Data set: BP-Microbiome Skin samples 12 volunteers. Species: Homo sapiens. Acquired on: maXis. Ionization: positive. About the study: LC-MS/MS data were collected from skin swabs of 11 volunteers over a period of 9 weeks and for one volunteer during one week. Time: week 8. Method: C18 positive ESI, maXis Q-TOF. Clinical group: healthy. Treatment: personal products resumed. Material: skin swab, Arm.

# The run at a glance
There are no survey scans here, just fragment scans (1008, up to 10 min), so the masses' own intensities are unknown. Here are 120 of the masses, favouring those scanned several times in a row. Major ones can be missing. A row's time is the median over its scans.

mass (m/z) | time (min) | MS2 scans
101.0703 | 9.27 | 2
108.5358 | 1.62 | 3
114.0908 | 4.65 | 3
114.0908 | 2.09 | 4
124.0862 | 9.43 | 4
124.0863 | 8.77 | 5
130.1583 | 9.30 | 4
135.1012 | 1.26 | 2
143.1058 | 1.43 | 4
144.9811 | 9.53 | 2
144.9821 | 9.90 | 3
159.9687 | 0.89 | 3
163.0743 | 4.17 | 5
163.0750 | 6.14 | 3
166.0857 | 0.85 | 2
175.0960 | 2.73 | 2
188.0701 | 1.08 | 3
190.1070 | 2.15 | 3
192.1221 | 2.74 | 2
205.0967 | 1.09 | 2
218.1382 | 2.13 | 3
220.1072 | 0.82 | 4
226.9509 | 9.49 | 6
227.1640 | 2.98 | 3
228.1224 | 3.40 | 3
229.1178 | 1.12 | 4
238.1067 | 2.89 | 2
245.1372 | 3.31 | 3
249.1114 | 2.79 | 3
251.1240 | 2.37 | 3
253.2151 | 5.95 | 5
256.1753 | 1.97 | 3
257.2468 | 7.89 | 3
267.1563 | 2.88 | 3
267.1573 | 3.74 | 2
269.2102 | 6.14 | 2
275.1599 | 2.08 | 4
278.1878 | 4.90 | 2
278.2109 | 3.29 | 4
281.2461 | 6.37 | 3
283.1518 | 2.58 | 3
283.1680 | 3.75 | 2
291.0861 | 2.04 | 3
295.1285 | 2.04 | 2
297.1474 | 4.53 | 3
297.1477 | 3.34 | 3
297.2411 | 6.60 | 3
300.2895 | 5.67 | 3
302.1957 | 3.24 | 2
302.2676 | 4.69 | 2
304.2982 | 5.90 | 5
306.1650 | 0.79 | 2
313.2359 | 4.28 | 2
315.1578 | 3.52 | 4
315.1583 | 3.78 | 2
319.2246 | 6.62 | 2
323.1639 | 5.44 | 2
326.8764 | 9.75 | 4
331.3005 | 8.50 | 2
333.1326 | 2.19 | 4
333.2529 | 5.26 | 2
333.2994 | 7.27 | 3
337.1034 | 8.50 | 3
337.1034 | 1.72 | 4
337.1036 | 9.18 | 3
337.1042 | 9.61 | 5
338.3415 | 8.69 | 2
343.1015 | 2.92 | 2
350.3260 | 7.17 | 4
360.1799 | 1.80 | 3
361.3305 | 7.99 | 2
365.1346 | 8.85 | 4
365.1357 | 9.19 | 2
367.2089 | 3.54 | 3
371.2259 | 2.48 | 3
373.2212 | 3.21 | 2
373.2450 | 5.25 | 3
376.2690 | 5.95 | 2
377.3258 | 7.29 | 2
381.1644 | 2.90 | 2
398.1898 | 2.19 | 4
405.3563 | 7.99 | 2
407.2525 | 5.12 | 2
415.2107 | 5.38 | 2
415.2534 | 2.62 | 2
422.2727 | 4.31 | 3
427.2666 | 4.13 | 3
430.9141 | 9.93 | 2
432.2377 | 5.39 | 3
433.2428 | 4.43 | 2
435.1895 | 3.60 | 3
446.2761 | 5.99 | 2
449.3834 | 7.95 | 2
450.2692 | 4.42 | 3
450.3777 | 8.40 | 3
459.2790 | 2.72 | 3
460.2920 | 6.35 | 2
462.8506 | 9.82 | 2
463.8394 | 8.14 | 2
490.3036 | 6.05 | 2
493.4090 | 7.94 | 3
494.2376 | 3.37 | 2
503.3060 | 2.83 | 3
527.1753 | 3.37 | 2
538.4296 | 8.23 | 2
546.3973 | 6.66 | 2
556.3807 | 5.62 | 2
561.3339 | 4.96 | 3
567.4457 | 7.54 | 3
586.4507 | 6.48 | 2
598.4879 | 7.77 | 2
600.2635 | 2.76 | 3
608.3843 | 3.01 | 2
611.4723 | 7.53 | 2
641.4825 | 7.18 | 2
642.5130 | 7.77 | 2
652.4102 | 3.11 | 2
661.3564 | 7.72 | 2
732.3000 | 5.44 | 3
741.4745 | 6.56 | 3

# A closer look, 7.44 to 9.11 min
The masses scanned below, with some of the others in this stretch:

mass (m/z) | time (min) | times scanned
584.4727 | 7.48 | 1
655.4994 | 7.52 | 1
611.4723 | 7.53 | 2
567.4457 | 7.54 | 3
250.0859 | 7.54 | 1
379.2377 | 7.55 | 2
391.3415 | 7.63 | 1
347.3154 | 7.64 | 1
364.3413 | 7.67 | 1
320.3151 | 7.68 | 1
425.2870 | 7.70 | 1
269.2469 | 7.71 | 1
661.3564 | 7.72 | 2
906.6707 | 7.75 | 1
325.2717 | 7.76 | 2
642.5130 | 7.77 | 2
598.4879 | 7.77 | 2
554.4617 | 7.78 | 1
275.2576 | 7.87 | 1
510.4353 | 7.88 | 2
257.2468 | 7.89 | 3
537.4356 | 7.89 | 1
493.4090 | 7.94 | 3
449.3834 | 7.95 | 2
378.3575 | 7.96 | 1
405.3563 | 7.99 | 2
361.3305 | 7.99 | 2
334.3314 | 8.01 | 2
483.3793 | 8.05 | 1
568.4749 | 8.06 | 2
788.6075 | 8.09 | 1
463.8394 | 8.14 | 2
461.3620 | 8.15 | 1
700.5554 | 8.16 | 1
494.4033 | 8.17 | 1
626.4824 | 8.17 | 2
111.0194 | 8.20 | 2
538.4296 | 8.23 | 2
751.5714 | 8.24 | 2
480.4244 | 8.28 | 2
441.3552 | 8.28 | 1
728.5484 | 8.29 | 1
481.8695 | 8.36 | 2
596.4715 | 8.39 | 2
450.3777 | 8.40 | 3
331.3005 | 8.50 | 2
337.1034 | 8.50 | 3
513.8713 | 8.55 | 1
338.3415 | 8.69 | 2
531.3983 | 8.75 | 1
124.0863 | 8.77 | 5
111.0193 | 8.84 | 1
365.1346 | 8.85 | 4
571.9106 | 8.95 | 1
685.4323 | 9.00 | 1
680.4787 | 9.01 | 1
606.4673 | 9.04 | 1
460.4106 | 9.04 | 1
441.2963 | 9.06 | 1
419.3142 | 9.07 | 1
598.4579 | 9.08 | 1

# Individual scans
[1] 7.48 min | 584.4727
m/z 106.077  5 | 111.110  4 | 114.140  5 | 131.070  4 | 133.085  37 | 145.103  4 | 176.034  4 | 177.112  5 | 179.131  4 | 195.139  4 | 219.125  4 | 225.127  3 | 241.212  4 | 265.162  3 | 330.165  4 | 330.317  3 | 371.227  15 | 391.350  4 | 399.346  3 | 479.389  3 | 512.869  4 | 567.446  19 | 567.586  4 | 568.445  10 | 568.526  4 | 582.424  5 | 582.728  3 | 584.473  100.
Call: Tentative composition C30H66NO9+. Confidence 0.74.
Fragment ions: m/z 584.473 precursor | m/z 568.445 C29H62NO9+ loss of CH4 | m/z 567.446 C30H63O9+ loss of NH3 | m/z 479.389 C26H55O7+ | m/z 371.227 C16H35O9+ | m/z 225.127 C16H17O+ | m/z 195.139 C12H19O2+ | m/z 177.112 C8H17O4+ | m/z 133.085 C6H13O3+ | m/z 131.070 C6H11O3+

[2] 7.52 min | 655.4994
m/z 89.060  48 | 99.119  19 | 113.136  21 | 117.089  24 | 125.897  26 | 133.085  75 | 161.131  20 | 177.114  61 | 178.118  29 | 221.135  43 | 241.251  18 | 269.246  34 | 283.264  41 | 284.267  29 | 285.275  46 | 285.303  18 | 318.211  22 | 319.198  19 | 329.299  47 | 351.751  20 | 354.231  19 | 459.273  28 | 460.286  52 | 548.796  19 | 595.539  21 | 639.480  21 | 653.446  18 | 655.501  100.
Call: Ion C34H71O11+, likely [M+H]+ of C34H70O11; structure open.

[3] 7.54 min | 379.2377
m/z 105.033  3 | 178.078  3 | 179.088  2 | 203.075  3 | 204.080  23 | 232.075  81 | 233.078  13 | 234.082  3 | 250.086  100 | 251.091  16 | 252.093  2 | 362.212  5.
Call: Tentatively Octocrylene, CCCCC(CC)COC(=O)C(C#N)=C(c1ccccc1)c1ccccc1 (C24H27NO2, [M+NH4]+). Confidence 0.55.
Candidates for C24H27NO2 [M+NH4]+, with the chance of each: Octocrylene, CCCCC(CC)COC(=O)C(C#N)=C(c1ccccc1)c1ccccc1: 0.55 | other: 0.45
Fragment ions: m/z 362.212 C24H28NO2+ loss of NH3 | m/z 250.086 C16H12NO2+ | m/z 204.080 C15H10N+

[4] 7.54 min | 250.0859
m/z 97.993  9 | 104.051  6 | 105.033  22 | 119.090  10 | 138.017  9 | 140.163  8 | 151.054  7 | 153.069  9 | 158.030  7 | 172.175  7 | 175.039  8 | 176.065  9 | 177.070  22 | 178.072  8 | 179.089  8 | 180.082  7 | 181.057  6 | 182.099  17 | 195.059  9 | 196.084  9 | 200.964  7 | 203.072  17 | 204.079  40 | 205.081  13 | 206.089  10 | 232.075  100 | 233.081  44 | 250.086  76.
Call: Ion C16H12NO2+, likely [M+H]+ of C16H11NO2; structure open. A better scan would help confirm this. Confidence 0.83.
Fragment ions: m/z 250.086 precursor | m/z 232.075 C16H10NO+ loss of H2O | m/z 204.079 C15H10N+ loss of CH2O2 | m/z 180.082 C13H10N+ loss of C3H2O2 | m/z 177.070 C14H9+ loss of C2H3NO2 | m/z 153.069 C12H9+ loss of C4H3NO2 | m/z 151.054 C12H7+ loss of C4H5NO2 | m/z 105.033 C7H5O+

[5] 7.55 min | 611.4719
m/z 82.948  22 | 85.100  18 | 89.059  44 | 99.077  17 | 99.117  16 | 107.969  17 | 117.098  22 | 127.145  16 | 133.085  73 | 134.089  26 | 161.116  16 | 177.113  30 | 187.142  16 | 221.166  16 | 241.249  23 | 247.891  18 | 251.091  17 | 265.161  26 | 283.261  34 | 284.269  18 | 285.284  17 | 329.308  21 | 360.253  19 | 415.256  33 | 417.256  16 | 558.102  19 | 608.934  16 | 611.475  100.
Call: Tentative composition C32H67O10+.

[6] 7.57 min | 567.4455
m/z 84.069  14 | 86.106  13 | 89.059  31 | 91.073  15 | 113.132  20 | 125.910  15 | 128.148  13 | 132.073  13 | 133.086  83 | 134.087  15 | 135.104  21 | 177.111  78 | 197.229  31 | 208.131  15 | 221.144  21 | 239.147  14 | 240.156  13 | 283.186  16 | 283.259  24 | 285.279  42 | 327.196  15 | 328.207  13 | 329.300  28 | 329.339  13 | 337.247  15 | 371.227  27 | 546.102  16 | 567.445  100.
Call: [M+H]+ of C30H62O9; a weak lead is CCCCCCCCCCCCCCOCCOCCOCCOCCOCCOCCOCCOCCO or something close to it.

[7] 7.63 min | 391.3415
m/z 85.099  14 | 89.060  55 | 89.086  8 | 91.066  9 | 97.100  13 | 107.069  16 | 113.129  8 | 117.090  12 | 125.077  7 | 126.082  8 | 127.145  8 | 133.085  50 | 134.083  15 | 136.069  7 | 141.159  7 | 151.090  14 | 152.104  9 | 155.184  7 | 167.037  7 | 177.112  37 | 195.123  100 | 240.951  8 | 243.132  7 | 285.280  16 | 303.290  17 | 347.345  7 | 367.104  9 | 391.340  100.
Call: Tentative composition C22H47O5+. Confidence 0.57.
Candidates for C22H46O5 [M+H]+, with the chance of each: 2-[2-[2-(2-tetradecoxyethoxy)ethoxy]ethoxy]ethanol, CCCCCCCCCCCCCCOCCOCCOCCOCCO: 0.38 | 2-[2-[2-(2-tetradecan-6-yloxyethoxy)ethoxy]ethoxy]ethanol, CCCCCCCCC(CCCCC)OCCOCCOCCOCCO: 0.04 | other: 0.58
Fragment ions: m/z 391.340 precursor | m/z 303.290 C18H39O3+ loss of C4H8O2 | m/z 285.280 C18H37O2+ | m/z 195.123 C8H19O5+ | m/z 117.090 C6H13O2+ | m/z 107.069 C4H11O3+ | m/z 97.100 C7H13+

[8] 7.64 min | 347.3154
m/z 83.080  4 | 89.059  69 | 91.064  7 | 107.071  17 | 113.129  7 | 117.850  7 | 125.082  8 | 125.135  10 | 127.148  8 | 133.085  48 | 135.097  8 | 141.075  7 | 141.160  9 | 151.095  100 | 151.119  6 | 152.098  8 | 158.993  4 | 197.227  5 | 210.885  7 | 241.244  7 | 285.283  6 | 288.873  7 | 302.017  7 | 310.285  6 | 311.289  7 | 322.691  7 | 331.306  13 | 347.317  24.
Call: [M+H]+ of C20H42O4; a weak lead is 2-[2-(2-tetradecoxyethoxy)ethoxy]ethanol, CCCCCCCCCCCCCCOCCOCCOCCO or something close to it. A better scan would help confirm this. Confidence 0.58.
Fragment ions: m/z 347.317 precursor | m/z 197.227 C14H29+ | m/z 151.095 C6H15O4+ | m/z 127.148 C9H19+ | m/z 107.071 C4H11O3+

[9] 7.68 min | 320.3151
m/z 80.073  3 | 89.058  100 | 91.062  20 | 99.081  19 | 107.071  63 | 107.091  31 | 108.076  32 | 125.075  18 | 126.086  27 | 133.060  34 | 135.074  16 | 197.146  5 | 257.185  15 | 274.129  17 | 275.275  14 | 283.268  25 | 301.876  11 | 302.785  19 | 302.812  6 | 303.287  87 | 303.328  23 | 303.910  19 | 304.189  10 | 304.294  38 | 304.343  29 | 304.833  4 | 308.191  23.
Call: Ion formula C18H42NO3+; adduct and structure open. A better scan would help confirm this. Some main peaks are unassigned, so the spectrum may be mixed.

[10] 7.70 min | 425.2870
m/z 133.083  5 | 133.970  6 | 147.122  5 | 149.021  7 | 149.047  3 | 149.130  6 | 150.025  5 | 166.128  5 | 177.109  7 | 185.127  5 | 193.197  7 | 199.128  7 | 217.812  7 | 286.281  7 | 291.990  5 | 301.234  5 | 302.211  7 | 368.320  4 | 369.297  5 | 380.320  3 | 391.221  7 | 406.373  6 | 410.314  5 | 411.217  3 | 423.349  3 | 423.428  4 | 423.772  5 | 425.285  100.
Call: Tentative composition C22H42NaO6+. Another ion of the same compound would help confirm this.

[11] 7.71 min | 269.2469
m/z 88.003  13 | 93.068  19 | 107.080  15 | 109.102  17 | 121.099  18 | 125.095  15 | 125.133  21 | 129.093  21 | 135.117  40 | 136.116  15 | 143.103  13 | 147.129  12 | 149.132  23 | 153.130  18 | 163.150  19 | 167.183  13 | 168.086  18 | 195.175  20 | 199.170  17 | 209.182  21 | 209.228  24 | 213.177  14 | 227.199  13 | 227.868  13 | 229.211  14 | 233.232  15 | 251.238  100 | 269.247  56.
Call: Ion formula C17H33O2+; adduct and structure open.

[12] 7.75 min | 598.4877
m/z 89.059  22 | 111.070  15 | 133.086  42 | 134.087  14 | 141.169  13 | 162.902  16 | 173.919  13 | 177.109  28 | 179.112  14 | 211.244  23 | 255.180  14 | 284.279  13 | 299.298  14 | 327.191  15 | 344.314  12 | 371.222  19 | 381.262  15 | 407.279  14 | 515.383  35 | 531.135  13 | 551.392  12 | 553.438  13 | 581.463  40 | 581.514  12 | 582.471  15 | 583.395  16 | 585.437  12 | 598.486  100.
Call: Tentative composition C31H68NO9+. Some main peaks are unassigned, so the spectrum may be mixed.

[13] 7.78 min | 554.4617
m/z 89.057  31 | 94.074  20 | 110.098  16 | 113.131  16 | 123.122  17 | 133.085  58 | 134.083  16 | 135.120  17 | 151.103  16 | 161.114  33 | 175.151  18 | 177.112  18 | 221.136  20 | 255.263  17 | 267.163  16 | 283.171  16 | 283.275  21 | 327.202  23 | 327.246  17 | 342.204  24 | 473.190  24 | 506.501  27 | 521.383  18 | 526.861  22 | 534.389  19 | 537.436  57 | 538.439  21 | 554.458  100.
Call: Ion formula C29H64NO8+; adduct and structure open. A better scan would help confirm this. Some main peaks are unassigned, so the spectrum may be mixed.

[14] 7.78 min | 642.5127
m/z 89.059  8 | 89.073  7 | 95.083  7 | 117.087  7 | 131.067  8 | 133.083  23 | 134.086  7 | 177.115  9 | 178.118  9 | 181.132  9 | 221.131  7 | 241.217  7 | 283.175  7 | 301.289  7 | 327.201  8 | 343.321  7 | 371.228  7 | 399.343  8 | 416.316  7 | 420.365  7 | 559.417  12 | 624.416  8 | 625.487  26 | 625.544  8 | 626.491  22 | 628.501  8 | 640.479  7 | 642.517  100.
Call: Tentative composition C33H72NO10+. A better scan would help confirm this.

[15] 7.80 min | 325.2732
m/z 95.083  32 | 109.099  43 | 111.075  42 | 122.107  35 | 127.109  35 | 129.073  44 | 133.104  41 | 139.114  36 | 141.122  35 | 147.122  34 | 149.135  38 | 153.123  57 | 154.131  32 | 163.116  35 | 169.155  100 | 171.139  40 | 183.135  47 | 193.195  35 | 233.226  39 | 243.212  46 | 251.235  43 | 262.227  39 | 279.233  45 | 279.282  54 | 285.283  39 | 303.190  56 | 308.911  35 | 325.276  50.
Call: Tentative composition C20H37O3+. A better scan would help confirm this. Some main peaks are unassigned, so the spectrum may be mixed.

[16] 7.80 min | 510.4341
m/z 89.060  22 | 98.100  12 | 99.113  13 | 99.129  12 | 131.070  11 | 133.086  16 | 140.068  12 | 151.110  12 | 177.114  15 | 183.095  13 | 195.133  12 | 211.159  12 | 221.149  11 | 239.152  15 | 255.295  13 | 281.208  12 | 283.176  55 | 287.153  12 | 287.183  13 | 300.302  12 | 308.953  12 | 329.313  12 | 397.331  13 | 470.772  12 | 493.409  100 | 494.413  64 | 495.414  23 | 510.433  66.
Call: Tentative composition C27H60NO7+. A better scan would help confirm this.

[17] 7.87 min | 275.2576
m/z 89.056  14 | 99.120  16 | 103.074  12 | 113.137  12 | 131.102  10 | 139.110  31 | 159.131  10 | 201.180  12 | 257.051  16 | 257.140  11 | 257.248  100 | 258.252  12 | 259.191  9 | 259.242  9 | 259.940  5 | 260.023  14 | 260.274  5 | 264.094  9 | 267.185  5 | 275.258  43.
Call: Tentative composition C16H35O3+. A better scan would help confirm this.

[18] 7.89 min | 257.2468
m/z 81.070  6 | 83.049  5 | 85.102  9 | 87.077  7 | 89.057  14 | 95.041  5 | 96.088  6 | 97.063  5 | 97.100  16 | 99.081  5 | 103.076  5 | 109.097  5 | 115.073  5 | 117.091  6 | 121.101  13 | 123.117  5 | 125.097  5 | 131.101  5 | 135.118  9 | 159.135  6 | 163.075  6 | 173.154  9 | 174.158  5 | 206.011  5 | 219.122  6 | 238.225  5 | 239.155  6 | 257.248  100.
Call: Ion formula C16H33O2+; adduct and structure open.

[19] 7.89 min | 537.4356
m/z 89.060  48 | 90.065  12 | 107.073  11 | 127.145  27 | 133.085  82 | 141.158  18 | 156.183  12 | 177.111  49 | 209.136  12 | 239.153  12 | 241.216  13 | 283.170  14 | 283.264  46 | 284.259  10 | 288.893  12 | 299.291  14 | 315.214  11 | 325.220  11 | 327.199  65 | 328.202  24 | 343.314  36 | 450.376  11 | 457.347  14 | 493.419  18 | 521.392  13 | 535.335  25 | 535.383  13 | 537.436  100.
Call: Ion formula C29H61O8+; adduct and structure open. A better scan would help confirm this.

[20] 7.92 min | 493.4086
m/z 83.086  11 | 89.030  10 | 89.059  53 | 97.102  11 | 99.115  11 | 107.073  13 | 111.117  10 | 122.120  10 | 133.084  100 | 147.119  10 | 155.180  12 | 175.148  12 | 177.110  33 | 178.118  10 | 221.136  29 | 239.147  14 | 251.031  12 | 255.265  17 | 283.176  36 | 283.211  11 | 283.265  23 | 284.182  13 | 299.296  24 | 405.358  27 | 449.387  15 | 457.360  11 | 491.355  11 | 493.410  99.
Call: Ion C27H57O7+, likely [M+H]+ of C27H56O7; structure open. A better scan would help confirm this. Confidence 0.92.
Candidates for C27H56O7 [M+H]+, with the chance of each: CCCCCCCCCCCCCCCOCCOCCOCCOCCOCCOCCO: 0.41 | CC(C)CCCC(C)CCCC(C)CCOCCOCCOCCOCCOCCOCCO: 0.03 | other: 0.56
Fragment ions: m/z 493.410 precursor | m/z 449.387 C25H53O6+ loss of C2H4O | m/z 405.358 C23H49O5+ loss of C4H8O2 | m/z 299.296 C19H39O2+ | m/z 283.176 C12H27O7+ | m/z 239.147 C10H23O6+ | m/z 175.148 C13H19+ | m/z 155.180 C11H23+ | m/z 111.117 C8H15+ | m/z 97.102 C7H13+ | m/z 83.086 C6H11+

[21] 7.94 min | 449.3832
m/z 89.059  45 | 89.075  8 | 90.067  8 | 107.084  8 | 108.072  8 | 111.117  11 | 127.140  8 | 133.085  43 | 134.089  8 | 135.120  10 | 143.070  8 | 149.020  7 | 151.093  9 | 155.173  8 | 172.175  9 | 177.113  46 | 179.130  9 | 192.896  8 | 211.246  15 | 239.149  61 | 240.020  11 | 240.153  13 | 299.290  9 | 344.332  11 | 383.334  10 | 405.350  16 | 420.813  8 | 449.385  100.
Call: Ion C25H53O6+, likely [M+H]+ of C25H52O6; structure open. Confidence 0.86.
Candidates for C25H52O6 [M+H]+, with the chance of each: CCCCCCCCCCCCCCCOCCOCCOCCOCCOCCO: 0.38 | CCCCCCCCCCOCCOCCOCCOCCOCCOCCCCC: 0.09 | CCCCCCCCOCCOCCOCCOCCOCCOCCCCCCC: 0.08 | other: 0.45
Fragment ions: m/z 449.385 precursor | m/z 239.149 C10H23O6+ | m/z 143.070 C7H11O3+ | m/z 111.117 C8H15+ | m/z 107.084 C8H11+

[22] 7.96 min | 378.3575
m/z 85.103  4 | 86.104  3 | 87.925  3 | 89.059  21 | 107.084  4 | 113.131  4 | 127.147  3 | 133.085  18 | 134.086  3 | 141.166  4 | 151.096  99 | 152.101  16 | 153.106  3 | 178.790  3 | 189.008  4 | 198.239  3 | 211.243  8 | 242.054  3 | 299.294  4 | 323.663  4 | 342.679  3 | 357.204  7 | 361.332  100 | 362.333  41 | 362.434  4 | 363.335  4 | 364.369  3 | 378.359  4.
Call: [M+NH4]+ of C21H44O4; a weak lead is 2-[2-(2-pentadecoxyethoxy)ethoxy]ethanol, CCCCCCCCCCCCCCCOCCOCCOCCO or something close to it. Confidence 0.60. Likely class: Organooxygen compounds.
Fragment ions: m/z 378.359 precursor | m/z 361.332 C21H45O4+ loss of NH3 | m/z 299.294 C19H39O2+ | m/z 151.096 C6H15O4+ | m/z 113.131 C8H17+

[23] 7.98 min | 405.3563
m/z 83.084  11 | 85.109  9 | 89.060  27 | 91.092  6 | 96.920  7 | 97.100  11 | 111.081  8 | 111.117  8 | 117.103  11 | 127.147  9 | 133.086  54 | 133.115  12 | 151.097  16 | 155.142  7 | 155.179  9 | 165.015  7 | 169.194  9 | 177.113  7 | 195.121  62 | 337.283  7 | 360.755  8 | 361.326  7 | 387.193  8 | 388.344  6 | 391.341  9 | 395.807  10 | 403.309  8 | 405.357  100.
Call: Tentative composition C23H49O5+. Confidence 0.59.
Fragment ions: m/z 405.357 precursor | m/z 391.341 C22H47O5+ loss of CH2 | m/z 195.121 C8H19O5+ | m/z 169.194 C12H25+ | m/z 155.179 C11H23+ | m/z 155.142 C10H19O+ | m/z 151.097 C6H15O4+ | m/z 127.147 C9H19+ | m/z 111.117 C8H15+ | m/z 111.081 C7H11O+ | m/z 97.100 C7H13+

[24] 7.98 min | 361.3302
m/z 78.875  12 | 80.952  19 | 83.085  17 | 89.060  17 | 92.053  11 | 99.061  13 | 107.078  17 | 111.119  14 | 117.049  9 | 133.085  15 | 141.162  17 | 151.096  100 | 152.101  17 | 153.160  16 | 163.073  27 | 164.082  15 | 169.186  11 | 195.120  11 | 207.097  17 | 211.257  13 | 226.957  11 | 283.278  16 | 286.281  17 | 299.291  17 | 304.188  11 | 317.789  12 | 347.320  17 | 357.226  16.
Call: Appears at about the same time as scan 22, and the two masses fit one molecule, C21H44O4, as [M+NH4]+ there and [M+H]+ here. So this ion is probably C21H45O4+.

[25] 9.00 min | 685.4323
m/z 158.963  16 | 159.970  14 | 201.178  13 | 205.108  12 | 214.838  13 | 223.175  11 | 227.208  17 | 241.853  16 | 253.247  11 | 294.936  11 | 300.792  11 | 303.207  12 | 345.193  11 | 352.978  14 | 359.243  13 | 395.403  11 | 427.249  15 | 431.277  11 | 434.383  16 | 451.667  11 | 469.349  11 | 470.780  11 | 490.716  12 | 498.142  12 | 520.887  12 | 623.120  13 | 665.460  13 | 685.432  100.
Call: Tentative composition C42H63NaO4P+. Another ion of the same compound would help confirm this. Some main peaks are unassigned, so the spectrum may be mixed.

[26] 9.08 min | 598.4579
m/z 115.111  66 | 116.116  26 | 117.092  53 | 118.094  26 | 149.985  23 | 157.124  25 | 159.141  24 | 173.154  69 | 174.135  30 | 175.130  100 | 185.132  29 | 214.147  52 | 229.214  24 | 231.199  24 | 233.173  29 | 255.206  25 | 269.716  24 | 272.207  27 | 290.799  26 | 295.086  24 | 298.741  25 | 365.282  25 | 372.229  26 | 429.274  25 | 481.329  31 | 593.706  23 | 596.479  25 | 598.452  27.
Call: No confident formula. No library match.

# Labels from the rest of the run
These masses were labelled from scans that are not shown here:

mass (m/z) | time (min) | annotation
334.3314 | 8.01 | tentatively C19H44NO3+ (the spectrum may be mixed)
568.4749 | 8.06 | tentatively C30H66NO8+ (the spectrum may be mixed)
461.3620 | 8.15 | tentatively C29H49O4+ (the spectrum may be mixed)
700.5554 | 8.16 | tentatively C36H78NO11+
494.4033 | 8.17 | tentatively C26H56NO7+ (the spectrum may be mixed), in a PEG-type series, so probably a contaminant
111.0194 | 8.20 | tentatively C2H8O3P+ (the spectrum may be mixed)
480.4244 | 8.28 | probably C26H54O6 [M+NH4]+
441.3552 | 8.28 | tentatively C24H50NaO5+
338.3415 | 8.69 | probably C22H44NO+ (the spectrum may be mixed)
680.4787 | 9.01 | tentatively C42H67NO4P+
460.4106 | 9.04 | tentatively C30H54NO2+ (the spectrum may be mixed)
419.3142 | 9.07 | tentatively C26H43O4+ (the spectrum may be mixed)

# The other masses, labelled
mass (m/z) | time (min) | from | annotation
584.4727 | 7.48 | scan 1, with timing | probably [M+NH4]+ of the molecule that gives 567.4457 (tentatively CCCCCCCCCCCCCCOCCOCCOCCOCCOCCOCCOCCOCCO or an isomer), usually a lab contaminant
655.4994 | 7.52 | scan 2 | probably C34H70O11 [M+H]+
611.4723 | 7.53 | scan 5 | tentatively C32H67O10+
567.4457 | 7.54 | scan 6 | tentatively CCCCCCCCCCCCCCOCCOCCOCCOCCOCCOCCOCCOCCO or an isomer, C30H62O9 [M+H]+, usually a lab contaminant
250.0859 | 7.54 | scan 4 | probably C16H11NO2 [M+H]+
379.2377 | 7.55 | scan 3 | tentatively Octocrylene, C24H27NO2 [M+NH4]+, usually a lab contaminant
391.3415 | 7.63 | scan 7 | tentatively C22H47O5+
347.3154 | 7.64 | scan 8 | tentatively 2-[2-(2-tetradecoxyethoxy)ethoxy]ethanol or an isomer, C20H42O4 [M+H]+, usually a lab contaminant
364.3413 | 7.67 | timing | probably [M+NH4]+ of the molecule that gives 347.3154 (tentatively 2-[2-(2-tetradecoxyethoxy)ethoxy]ethanol or an isomer), usually a lab contaminant
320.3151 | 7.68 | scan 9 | probably C18H42NO3+ (the spectrum may be mixed)
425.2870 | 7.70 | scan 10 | tentatively C22H42NaO6+
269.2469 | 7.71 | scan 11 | probably C17H33O2+
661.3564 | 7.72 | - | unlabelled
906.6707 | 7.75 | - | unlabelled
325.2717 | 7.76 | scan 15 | tentatively C20H37O3+ (the spectrum may be mixed)
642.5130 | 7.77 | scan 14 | tentatively C33H72NO10+
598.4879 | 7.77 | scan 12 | tentatively C31H68NO9+ (the spectrum may be mixed)
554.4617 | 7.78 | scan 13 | probably C29H64NO8+ (the spectrum may be mixed)
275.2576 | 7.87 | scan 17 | tentatively C16H35O3+
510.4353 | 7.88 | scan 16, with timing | probably [M+NH4]+ of the molecule that gives 493.4090 (C27H56O7), in a PEG-type series, so probably a contaminant
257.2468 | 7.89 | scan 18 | probably C16H33O2+
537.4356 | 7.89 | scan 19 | probably C29H61O8+, in a PEG-type series, so probably a contaminant
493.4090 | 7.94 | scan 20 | probably C27H56O7 [M+H]+, in a PEG-type series, so probably a contaminant
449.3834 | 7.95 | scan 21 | probably C25H52O6 [M+H]+, in a PEG-type series, so probably a contaminant
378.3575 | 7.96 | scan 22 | tentatively 2-[2-(2-pentadecoxyethoxy)ethoxy]ethanol or an isomer, C21H44O4 [M+NH4]+, usually a lab contaminant
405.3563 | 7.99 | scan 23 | tentatively C23H49O5+, in a PEG-type series, so probably a contaminant
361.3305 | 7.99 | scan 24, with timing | probably [M+H]+ of the molecule that gives 378.3575 (tentatively 2-[2-(2-pentadecoxyethoxy)ethoxy]ethanol or an isomer), usually a lab contaminant
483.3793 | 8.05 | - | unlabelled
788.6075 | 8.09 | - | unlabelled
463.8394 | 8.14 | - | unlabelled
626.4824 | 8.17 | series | probably an ethoxylated polymer, one of a series with steps of C2H4O
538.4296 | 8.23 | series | probably an ethoxylated polymer, one of a series with steps of C2H4O
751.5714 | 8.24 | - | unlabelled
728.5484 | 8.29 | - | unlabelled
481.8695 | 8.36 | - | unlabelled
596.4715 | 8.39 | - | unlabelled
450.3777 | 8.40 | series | probably an ethoxylated polymer, one of a series with steps of C2H4O
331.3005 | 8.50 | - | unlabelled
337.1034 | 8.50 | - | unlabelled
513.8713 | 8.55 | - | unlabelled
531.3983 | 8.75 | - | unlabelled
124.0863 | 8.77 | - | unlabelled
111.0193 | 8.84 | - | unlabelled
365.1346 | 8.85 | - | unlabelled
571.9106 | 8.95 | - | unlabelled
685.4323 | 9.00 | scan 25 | tentatively C42H63NaO4P+ (the spectrum may be mixed)
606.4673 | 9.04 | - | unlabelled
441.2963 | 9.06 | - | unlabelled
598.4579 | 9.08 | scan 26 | unlabelled

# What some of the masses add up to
- At 7.54 min, 2 masses probably come from one molecule, tentatively CCCCCCCCCCCCCCOCCOCCOCCOCCOCCOCCOCCOCCO or an isomer (C30H62O9), usually a lab contaminant: 567.4457 [M+H]+ and 584.4727 [M+NH4]+.
- At 7.64 min, 2 masses probably come from one molecule, tentatively 2-[2-(2-tetradecoxyethoxy)ethoxy]ethanol or an isomer (C20H42O4), usually a lab contaminant: 347.3154 [M+H]+ and 364.3413 [M+NH4]+.
- At 7.94 min, 2 masses probably come from one molecule, C27H56O7, in a PEG-type series, so probably a contaminant: 493.4090 [M+H]+ and 510.4353 [M+NH4]+.
- At 7.96 min, 2 masses probably come from one molecule, tentatively 2-[2-(2-pentadecoxyethoxy)ethoxy]ethanol or an isomer (C21H44O4), usually a lab contaminant: 378.3575 [M+NH4]+ and 361.3305 [M+H]+.